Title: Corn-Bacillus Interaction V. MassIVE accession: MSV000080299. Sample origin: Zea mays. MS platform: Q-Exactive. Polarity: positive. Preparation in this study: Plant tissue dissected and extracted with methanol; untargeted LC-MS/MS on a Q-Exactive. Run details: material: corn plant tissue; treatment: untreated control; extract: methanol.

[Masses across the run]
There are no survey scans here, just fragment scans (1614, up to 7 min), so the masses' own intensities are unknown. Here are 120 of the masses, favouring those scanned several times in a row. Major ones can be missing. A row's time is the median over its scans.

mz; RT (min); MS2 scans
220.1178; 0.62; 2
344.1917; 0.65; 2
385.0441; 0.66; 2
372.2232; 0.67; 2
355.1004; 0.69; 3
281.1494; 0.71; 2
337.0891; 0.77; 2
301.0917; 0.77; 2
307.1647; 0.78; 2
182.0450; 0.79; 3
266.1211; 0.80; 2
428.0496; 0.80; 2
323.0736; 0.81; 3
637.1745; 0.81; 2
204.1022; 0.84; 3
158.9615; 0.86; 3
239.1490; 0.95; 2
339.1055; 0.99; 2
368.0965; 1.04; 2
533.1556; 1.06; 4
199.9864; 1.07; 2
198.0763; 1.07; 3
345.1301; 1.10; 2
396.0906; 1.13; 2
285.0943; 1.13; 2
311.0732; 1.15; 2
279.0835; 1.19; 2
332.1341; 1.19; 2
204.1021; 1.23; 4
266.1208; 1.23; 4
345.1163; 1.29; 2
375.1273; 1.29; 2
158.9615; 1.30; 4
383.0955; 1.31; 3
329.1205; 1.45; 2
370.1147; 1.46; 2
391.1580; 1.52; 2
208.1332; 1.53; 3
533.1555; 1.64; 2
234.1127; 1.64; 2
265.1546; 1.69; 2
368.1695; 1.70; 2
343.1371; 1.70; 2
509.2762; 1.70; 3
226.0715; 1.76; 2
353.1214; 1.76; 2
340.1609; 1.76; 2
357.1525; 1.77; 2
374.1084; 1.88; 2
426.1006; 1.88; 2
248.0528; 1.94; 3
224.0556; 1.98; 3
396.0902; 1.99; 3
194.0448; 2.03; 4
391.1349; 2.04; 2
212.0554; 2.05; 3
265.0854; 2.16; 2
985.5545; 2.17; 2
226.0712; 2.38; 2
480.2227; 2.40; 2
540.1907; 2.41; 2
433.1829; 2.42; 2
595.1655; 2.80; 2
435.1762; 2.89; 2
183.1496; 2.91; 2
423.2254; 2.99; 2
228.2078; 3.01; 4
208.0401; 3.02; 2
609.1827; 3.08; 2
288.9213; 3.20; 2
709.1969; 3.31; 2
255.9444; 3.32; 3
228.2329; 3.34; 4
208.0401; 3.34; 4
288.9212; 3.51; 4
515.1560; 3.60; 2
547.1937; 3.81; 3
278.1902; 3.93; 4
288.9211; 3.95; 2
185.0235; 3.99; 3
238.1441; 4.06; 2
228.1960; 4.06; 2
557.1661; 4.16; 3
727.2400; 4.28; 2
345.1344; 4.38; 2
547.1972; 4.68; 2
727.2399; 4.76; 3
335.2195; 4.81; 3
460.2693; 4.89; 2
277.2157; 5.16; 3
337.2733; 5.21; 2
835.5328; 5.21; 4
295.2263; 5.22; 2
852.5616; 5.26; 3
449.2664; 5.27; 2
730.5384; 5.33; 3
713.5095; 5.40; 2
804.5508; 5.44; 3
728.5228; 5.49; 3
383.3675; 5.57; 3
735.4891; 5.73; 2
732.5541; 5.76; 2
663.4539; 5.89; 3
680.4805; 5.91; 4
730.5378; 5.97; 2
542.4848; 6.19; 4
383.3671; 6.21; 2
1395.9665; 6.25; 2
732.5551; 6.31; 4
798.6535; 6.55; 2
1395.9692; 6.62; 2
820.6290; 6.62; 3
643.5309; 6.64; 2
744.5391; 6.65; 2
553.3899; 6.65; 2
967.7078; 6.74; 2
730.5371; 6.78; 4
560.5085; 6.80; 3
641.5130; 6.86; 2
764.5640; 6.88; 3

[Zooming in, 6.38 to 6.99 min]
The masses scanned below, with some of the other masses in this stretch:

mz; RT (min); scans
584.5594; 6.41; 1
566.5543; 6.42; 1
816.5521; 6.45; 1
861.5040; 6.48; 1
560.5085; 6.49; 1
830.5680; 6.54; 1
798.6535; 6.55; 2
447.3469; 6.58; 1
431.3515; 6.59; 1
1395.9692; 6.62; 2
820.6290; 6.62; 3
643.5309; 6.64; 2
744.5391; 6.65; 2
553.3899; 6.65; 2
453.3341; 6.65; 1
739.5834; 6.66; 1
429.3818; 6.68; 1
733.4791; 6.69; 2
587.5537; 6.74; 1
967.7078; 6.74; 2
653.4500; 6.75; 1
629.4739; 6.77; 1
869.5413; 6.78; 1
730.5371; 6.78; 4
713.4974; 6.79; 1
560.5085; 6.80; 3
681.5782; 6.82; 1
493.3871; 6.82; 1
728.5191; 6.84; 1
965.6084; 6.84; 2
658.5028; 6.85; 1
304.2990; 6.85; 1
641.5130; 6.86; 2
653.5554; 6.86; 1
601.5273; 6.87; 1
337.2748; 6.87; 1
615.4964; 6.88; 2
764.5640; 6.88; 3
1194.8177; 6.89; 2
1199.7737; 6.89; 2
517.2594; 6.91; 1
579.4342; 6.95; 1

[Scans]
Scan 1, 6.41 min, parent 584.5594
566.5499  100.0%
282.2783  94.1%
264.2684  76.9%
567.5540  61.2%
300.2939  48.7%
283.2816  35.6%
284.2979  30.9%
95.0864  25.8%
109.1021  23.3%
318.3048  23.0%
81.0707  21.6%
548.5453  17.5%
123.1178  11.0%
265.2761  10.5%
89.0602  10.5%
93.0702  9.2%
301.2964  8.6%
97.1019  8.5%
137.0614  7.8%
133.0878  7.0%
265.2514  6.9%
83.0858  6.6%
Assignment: Likely formula C36H73NO4 ([M+H]+, ion C36H74NO4+). Confidence 0.96.
Fragment ions:
  81.0707 C6H9+
  83.0858 C6H11+
  93.0702 C7H9+
  95.0864 C7H11+
  97.1019 C7H13+
  109.1021 C8H13+
  123.1178 C9H15+
  264.2684 C18H34N+
  265.2514 C18H33O+
  282.2783 C18H36NO+
  566.5499 C36H72NO3+

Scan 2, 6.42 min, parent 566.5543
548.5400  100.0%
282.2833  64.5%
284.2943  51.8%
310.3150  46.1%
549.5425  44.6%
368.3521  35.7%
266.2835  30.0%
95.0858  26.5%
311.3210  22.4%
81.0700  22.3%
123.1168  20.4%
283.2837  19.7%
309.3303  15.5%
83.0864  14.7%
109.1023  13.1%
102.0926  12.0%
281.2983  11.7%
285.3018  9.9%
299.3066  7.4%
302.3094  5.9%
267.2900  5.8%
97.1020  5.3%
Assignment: A weak lead: Cer 36:1;O2, C36H71NO3, [M+H]+. Confidence 0.58.
Fragment ions:
  81.0700 C6H9+
  83.0864 C6H11+
  95.0858 C7H11+
  97.1020 C7H13+
  109.1023 C8H13+
  123.1168 C9H15+
  266.2835 C18H36N+
  284.2943 C18H38NO+
  368.3521 C23H46NO2+
  548.5400 C36H70NO2+

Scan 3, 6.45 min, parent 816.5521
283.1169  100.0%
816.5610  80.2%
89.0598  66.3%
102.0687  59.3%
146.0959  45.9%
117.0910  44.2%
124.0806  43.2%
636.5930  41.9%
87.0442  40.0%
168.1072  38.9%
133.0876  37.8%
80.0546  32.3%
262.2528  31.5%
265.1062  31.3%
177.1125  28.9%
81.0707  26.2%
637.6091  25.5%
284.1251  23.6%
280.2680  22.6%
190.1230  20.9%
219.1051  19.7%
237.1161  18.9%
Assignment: Fragments with one fitting formula: 146.0959 C10H12N+, 89.0598 C4H9O2+, 87.0442 C4H7O2+, 81.0707 C6H9+. Often a marker: 89.0598 (polyethylene glycol unit); isomers are possible.

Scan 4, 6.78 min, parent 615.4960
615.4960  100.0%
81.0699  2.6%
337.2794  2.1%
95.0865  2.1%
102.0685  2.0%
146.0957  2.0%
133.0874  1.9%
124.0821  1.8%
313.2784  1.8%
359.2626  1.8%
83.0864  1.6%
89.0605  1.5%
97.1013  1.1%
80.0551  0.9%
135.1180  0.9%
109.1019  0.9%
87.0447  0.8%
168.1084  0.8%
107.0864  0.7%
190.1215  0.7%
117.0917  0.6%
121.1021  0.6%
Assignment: Tentative composition C37H68NaO5+.
Fragment ions:
  81.0699 C6H9+
  83.0864 C6H11+
  87.0447 C4H7O2+
  95.0865 C7H11+
  97.1013 C7H13+
  107.0864 C8H11+
  109.1019 C8H13+
  117.0917 C6H13O2+
  121.1021 C9H13+
  615.4960 precursor

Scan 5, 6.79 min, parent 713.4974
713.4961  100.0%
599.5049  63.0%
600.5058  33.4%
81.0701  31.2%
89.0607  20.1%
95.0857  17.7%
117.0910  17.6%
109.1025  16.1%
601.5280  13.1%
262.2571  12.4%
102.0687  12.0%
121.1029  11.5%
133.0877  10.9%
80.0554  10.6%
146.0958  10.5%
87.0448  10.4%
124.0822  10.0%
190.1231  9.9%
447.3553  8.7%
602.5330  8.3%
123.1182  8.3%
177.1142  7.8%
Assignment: Fragments with one fitting formula: 146.0958 C10H12N+, 95.0857 C7H11+, 89.0607 C4H9O2+, 87.0448 C4H7O2+, 81.0701 C6H9+. Often a marker: 89.0607 (polyethylene glycol unit); isomers are possible.

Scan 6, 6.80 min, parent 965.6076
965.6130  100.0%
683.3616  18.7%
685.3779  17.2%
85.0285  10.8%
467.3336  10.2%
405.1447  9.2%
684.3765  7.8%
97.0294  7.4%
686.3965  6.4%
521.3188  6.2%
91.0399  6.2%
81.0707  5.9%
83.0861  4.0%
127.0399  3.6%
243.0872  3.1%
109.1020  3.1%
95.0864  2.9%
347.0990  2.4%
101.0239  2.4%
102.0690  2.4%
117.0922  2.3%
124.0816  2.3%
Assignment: Tentative composition C51H91NaO13P+. A better scan would help confirm this. Confidence 0.73.
Fragment ions:
  81.0707 C6H9+
  83.0861 C6H11+
  85.0285 C4H5O2+
  91.0399 C3H7O3+
  95.0864 C7H11+
  97.0294 C5H5O2+
  101.0239 C4H5O3+
  109.1020 C8H13+
  127.0399 C6H7O3+
  243.0872 C11H15O6+
  965.6130 precursor

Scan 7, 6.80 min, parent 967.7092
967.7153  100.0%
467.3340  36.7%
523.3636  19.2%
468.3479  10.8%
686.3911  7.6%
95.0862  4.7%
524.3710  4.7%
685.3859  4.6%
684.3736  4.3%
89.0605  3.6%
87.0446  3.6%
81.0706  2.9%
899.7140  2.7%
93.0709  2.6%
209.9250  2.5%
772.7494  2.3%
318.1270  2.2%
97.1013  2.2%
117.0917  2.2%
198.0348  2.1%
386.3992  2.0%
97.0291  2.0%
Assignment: Fragments with one fitting formula: 117.0917 C6H13O2+, 97.1013 C7H13+, 97.0291 C5H5O2+, 95.0862 C7H11+, 93.0709 C7H9+, 89.0605 C4H9O2+, 87.0446 C4H7O2+, 81.0706 C6H9+.

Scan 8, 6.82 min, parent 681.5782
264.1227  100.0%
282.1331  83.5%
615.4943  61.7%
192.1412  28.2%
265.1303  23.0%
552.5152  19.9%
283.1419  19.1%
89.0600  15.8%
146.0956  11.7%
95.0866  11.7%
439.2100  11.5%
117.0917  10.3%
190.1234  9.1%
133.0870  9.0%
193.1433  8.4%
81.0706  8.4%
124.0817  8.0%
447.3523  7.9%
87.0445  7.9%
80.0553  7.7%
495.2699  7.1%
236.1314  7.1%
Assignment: Fragments with one fitting formula: 133.0870 C6H13O3+, 117.0917 C6H13O2+, 95.0866 C7H11+, 89.0600 C4H9O2+, 87.0445 C4H7O2+, 81.0706 C6H9+. Often a marker: 89.0600 (polyethylene glycol unit); isomers are possible.

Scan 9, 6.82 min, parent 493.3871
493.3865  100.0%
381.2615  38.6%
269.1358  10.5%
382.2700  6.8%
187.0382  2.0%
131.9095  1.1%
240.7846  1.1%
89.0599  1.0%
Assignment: Likely formula C28H54O5 ([M+Na]+, ion C28H54NaO5+). Confidence 0.83.
Fragment ions:
  269.1358 C12H22NaO5+
  381.2615 C20H38NaO5+
  493.3865 precursor
Candidates for C28H54O5 [M+Na]+, with the chance of each:
  2-ethylhexyl 6-[6-(2-ethylhexoxy)-6-oxohexoxy]hexanoate, CCCCC(CC)COC(=O)CCCCCOCCCCCC(=O)OCC(CC)CCCC 0.21
  CCCCC(CC)COC(=O)CC(OCC(CC)CCCC)C(=O)OCC(CC)CCCC (in silico) 0.03
  none of these 0.76

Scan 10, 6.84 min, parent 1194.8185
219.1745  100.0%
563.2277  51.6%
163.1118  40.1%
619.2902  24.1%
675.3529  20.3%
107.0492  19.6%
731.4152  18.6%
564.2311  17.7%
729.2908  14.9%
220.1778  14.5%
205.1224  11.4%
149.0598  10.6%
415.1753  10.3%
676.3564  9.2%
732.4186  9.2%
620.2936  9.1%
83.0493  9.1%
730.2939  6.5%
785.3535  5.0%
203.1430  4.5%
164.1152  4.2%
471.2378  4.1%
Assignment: Likely Antioxidant 1010, CC(C)(C)c1cc(CCC(=O)OCC(COC(=O)CCc2cc(C(C)(C)C)c(O)c(C(C)(C)C)c2)(COC(=O)CCc2cc(C(C)(C)C)c(O)c(C(C)(C)C)c2)COC(=O)CCc2cc(C(C)(C)C)c(O)c(C(C)(C)C)c2)cc(C(C)(C)C)c1O (C73H108O12, [M+NH4]+). Confidence 0.84.
Fragment ions:
  83.0493 C5H7O+
  107.0492 C7H7O+ hydroxybenzyl
  149.0598 C9H9O2+
  163.1118 C11H15O+
  203.1430 C14H19O+
  205.1224 C13H17O2+
  219.1745 C15H23O+
  415.1753 C23H27O7+
  471.2378 C27H35O7+
  675.3529 C40H51O9+
  729.2908 C41H45O12+
  731.4152 C44H59O9+
  785.3535 C45H53O12+
Candidates for C73H108O12 [M+NH4]+, with the chance of each:
  Antioxidant 1010, CC(C)(C)c1cc(CCC(=O)OCC(COC(=O)CCc2cc(C(C)(C)C)c(O)c(C(C)(C)C)c2)(COC(=O)CCc2cc(C(C)(C)C)c(O)c(C(C)(C)C)c2)COC(=O)CCc2cc(C(C)(C)C)c(O)c(C(C)(C)C)c2)cc(C(C)(C)C)c1O 0.84
  none of these 0.16

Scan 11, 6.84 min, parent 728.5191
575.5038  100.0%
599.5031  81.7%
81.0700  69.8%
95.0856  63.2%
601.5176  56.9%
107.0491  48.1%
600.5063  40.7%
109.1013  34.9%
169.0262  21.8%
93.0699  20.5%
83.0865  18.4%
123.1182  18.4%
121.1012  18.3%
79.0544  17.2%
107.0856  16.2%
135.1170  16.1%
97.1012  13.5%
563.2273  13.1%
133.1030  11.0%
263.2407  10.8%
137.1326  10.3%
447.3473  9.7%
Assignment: [M+NH4]+ of C40H71O8P; a weak lead is CCCCCC=CCC=CCCCCCCCC(=O)OCC(COP(=O)(O)OC)OC(=O)CCCCCCCC=CCC=CCCCCC or something close to it. Confidence 0.69.
Fragment ions:
  79.0544 C6H7+
  81.0700 C6H9+
  83.0865 C6H11+
  93.0699 C7H9+
  95.0856 C7H11+
  97.1012 C7H13+
  107.0491 C7H7O+
  107.0856 C8H11+
  109.1013 C8H13+
  121.1012 C9H13+
  135.1170 C10H15+
  137.1326 C10H17+
  169.0262 C4H10O5P+
  447.3473 C28H47O4+
  575.5038 C37H67O4+
  599.5031 C39H67O4+
  601.5176 C39H69O4+

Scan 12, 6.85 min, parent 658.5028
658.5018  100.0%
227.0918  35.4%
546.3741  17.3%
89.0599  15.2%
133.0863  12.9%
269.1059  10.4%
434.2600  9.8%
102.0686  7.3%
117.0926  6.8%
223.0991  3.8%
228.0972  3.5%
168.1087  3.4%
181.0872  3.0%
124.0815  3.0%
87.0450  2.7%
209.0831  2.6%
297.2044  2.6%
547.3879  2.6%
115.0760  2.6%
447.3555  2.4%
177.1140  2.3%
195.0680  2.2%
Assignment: Fragments with one fitting formula: 133.0863 C6H13O3+, 115.0760 C6H11O2+, 89.0599 C4H9O2+, 87.0450 C4H7O2+. Often a marker: 133.0863 (polyethylene glycol unit), 89.0599 (polyethylene glycol unit); isomers are possible.

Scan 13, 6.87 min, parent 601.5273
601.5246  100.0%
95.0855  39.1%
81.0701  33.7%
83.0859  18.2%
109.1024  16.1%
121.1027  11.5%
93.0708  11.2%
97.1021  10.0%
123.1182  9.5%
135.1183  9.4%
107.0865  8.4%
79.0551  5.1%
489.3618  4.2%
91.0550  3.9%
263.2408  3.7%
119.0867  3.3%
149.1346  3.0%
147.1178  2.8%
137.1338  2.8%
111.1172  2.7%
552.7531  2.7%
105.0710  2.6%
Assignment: Fragments with one fitting formula: 147.1178 C11H15+, 111.1172 C8H15+, 107.0865 C8H11+, 105.0710 C8H9+, 97.1021 C7H13+, 95.0855 C7H11+, 93.0708 C7H9+, 91.0550 C7H7+, 83.0859 C6H11+, 81.0701 C6H9+, 79.0551 C6H7+.

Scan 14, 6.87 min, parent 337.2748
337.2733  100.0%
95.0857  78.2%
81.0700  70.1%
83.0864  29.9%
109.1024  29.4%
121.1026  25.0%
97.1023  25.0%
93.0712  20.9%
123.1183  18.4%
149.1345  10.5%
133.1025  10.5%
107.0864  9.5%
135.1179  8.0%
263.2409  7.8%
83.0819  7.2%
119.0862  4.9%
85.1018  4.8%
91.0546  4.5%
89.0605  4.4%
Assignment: A weak lead: MG 18:2, C21H38O4, [M+H-H2O]+. Confidence 0.56.
Fragment ions:
  81.0700 C6H9+
  83.0864 C6H11+
  85.1018 C6H13+
  91.0546 C7H7+
  95.0857 C7H11+
  97.1023 C7H13+
  107.0864 C8H11+
  119.0862 C9H11+
  135.1179 C10H15+
  337.2733 precursor

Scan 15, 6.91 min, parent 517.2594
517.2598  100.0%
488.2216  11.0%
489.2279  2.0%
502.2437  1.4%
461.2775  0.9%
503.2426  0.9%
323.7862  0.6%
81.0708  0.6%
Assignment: Tentative composition C33H33N4O2+. Confidence 0.69. Class: Tetrapyrroles and derivatives.
Fragment ions:
  81.0708 C6H9+
  488.2216 C31H28N4O2+•
  503.2426 C32H31N4O2+
  517.2598 precursor
Candidates for C33H32N4O2 [M+H]+, with the chance of each:
  C=Cc1c(C)c2cc3nc4c5c6[nH]c(cc7nc(cc1[nH]2)C(C)=C7CC)c(C)c6C(=O)C5=C(O)CCC4C3C 0.44
  none of these 0.56

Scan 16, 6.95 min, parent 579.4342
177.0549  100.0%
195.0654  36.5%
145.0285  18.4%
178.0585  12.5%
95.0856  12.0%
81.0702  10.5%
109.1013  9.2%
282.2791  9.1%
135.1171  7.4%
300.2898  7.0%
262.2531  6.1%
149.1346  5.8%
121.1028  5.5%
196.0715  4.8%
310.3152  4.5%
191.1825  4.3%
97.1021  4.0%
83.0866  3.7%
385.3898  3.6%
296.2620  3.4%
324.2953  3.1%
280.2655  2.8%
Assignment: Fragments with one fitting formula: 135.1171 C10H15+, 109.1013 C8H13+, 95.0856 C7H11+, 81.0702 C6H9+.

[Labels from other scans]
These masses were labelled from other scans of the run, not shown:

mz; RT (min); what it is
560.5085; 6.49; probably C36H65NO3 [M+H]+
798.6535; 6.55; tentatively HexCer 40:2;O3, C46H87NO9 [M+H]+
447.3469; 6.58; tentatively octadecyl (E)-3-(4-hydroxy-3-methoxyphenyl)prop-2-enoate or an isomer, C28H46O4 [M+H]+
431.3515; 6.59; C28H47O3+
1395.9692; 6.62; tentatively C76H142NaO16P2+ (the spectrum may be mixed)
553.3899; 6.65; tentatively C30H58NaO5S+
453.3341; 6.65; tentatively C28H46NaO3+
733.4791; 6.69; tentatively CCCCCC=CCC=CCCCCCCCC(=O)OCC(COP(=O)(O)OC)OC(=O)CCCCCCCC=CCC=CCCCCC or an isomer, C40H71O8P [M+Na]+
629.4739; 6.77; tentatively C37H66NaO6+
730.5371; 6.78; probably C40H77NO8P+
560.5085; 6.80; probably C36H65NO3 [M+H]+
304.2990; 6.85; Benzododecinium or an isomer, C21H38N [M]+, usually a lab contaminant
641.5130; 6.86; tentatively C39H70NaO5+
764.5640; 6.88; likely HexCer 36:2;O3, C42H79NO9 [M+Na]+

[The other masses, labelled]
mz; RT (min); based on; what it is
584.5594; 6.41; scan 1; probably C36H73NO4 [M+H]+
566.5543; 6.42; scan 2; tentatively Cer 36:1;O2, C36H71NO3 [M+H]+
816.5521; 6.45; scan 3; unknown
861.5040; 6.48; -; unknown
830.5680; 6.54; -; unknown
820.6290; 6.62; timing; probably [M+Na]+ of the molecule that gives 798.6535 (tentatively HexCer 40:2;O3)
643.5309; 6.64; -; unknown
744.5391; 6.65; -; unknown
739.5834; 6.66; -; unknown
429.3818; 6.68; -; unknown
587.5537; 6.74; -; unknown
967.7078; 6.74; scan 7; unknown
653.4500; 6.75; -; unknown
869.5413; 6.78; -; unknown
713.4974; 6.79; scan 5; unknown
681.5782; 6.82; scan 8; unknown
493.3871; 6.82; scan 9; probably C28H54O5 [M+Na]+
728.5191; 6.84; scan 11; tentatively CCCCCC=CCC=CCCCCCCCC(=O)OCC(COP(=O)(O)OC)OC(=O)CCCCCCCC=CCC=CCCCCC or an isomer, C40H71O8P [M+NH4]+
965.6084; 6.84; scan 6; tentatively C51H91NaO13P+
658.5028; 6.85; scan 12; unknown
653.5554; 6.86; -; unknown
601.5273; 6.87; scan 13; unknown
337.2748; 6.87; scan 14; tentatively MG 18:2, C21H38O4 [M+H-H2O]+
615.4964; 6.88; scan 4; tentatively C37H68NaO5+
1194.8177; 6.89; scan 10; likely Antioxidant 1010, C73H108O12 [M+NH4]+, usually a lab contaminant
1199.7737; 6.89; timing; probably [M+Na]+ of the molecule that gives 1194.8177 (likely Antioxidant 1010), usually a lab contaminant
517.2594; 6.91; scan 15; tentatively C33H33N4O2+
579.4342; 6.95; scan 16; unknown

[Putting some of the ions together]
- At 6.55 min, 2 masses probably come from one molecule, tentatively HexCer 40:2;O3 (C46H87NO9): 798.6535 [M+H]+ and 820.6290 [M+Na]+.
- At 6.89 min, 2 masses probably come from one molecule, likely Antioxidant 1010 (C73H108O12), usually a lab contaminant: 1194.8177 [M+NH4]+ and 1199.7737 [M+Na]+.